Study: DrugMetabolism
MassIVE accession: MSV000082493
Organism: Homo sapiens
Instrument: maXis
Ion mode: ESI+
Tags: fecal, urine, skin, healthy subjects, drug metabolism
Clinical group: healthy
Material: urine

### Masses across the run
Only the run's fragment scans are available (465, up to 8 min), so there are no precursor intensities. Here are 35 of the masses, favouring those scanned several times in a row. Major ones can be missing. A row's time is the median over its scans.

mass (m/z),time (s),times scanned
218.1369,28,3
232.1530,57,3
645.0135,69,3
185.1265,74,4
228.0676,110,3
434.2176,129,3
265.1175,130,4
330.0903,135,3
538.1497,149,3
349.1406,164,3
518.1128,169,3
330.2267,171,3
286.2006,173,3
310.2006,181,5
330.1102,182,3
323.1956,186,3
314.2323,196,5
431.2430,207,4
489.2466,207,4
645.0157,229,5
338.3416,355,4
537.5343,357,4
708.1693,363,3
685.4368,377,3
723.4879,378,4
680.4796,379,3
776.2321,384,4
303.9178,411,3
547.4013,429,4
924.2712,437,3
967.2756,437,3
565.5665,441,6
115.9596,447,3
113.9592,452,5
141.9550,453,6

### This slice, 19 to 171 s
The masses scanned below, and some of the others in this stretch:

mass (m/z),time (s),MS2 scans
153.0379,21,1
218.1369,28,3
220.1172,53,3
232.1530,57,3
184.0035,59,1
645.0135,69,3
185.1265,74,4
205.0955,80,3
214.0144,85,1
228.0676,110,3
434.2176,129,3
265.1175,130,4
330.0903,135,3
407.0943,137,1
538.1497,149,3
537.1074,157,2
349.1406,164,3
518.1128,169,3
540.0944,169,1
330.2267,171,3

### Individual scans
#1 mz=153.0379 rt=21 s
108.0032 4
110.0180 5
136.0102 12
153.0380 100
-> Tentative composition C4H9O6+. Another ion of the same compound would help confirm this.

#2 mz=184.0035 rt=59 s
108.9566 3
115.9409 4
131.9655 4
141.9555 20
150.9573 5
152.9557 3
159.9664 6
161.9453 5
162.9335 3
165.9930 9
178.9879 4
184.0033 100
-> Precursor loses H2O to 165.9930, C3H6 to 141.9555, C5H8 to 115.9409.

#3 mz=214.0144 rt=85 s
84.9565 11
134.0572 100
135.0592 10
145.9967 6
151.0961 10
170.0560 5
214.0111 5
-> Composition C8H8NO4S+; not identified further. This scan alone may not settle the call. Much of the strong signal is not assigned to this ion.

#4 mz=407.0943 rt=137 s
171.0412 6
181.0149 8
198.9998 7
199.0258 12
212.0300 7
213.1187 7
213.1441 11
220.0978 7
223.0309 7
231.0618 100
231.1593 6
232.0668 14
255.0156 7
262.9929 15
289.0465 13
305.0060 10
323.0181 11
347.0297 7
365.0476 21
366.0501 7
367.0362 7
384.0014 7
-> Likely formula C17H20O10 ([M+Na]+, ion C17H20NaO10+). Another ion of the same compound would help confirm this.
Peak formulas, by exact mass: 171.0412 = C9H8NaO2+; 231.0618 = C11H12NaO4+; 365.0476 = C14H14NaO10+ (C3H6 lost)

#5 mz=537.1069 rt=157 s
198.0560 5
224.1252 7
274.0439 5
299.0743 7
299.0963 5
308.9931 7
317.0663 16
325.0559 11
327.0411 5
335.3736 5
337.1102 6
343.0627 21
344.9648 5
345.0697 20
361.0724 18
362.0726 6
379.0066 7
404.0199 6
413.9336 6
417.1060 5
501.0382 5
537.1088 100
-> Precursor loses C6H8O6 to 361.0724.

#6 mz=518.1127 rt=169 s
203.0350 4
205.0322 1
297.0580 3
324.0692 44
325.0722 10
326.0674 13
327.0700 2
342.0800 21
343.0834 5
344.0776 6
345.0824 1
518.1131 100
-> [M+H]+ of C24H21ClFN3O7; a weak lead is 1-hydroxymidazolam beta-glucuronide, O=C(O)C1OC(OCc2ncc3n2-c2ccc(Cl)cc2C(c2ccccc2F)=NC3)C(O)C(O)C1O or something close to it.
Peak formulas, by exact mass: 297.0580 = C17H11ClFN2+; 324.0692 = C18H12ClFN3+; 342.0800 = C18H14ClFN3O+; 518.1131 = precursor

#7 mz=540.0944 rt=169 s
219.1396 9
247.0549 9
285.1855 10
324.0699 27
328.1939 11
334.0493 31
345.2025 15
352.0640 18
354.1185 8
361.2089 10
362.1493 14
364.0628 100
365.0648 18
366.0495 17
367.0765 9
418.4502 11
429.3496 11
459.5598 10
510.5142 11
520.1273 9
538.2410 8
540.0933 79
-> Elutes with scan 6, and together they fit one molecule, C24H21ClFN3O7, as [M+H]+ there and [M+Na]+ here. That would make the ion C24H21ClFN3NaO7+.
Ranked candidates for C24H21ClFN3O7 [M+Na]+: 1-hydroxymidazolam beta-glucuronide, O=C(O)C1OC(OCc2ncc3n2-c2ccc(Cl)cc2C(c2ccccc2F)=NC3)C(O)C(O)C1O 0.40; 4-hydroxymidazolam beta-glucuronide, Cc1ncc2n1-c1ccc(Cl)cc1C(c1ccccc1F)=NC2OC1OC(C(=O)O)C(O)C(O)C1O 0.08; not listed 0.52

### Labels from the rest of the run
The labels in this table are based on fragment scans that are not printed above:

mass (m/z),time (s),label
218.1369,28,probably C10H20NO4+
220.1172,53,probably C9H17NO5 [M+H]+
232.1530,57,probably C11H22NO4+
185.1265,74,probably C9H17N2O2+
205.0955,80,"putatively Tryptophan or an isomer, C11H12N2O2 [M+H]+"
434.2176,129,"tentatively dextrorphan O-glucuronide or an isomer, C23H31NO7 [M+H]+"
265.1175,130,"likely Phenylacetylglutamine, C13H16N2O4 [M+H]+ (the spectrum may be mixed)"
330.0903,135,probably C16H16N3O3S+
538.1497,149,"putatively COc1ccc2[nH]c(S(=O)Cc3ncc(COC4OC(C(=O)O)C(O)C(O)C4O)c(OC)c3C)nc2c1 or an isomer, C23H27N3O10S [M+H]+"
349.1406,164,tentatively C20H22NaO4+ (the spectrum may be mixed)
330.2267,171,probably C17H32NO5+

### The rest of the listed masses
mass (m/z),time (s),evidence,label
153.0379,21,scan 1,tentatively C4H9O6+
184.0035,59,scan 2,unknown
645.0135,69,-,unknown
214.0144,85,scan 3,probably C8H8NO4S+ (the spectrum may be mixed)
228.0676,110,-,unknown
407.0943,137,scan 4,probably C17H20O10 [M+Na]+
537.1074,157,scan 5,unknown
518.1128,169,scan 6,"tentatively 1-hydroxymidazolam beta-glucuronide or an isomer, C24H21ClFN3O7 [M+H]+"
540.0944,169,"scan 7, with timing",probably [M+Na]+ of the molecule that gives 518.1128 (tentatively 1-hydroxymidazolam beta-glucuronide or an isomer)

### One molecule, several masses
- At 169 s, 2 masses probably come from one molecule, tentatively 1-hydroxymidazolam beta-glucuronide or an isomer (C24H21ClFN3O7): 518.1128 [M+H]+ and 540.0944 [M+Na]+.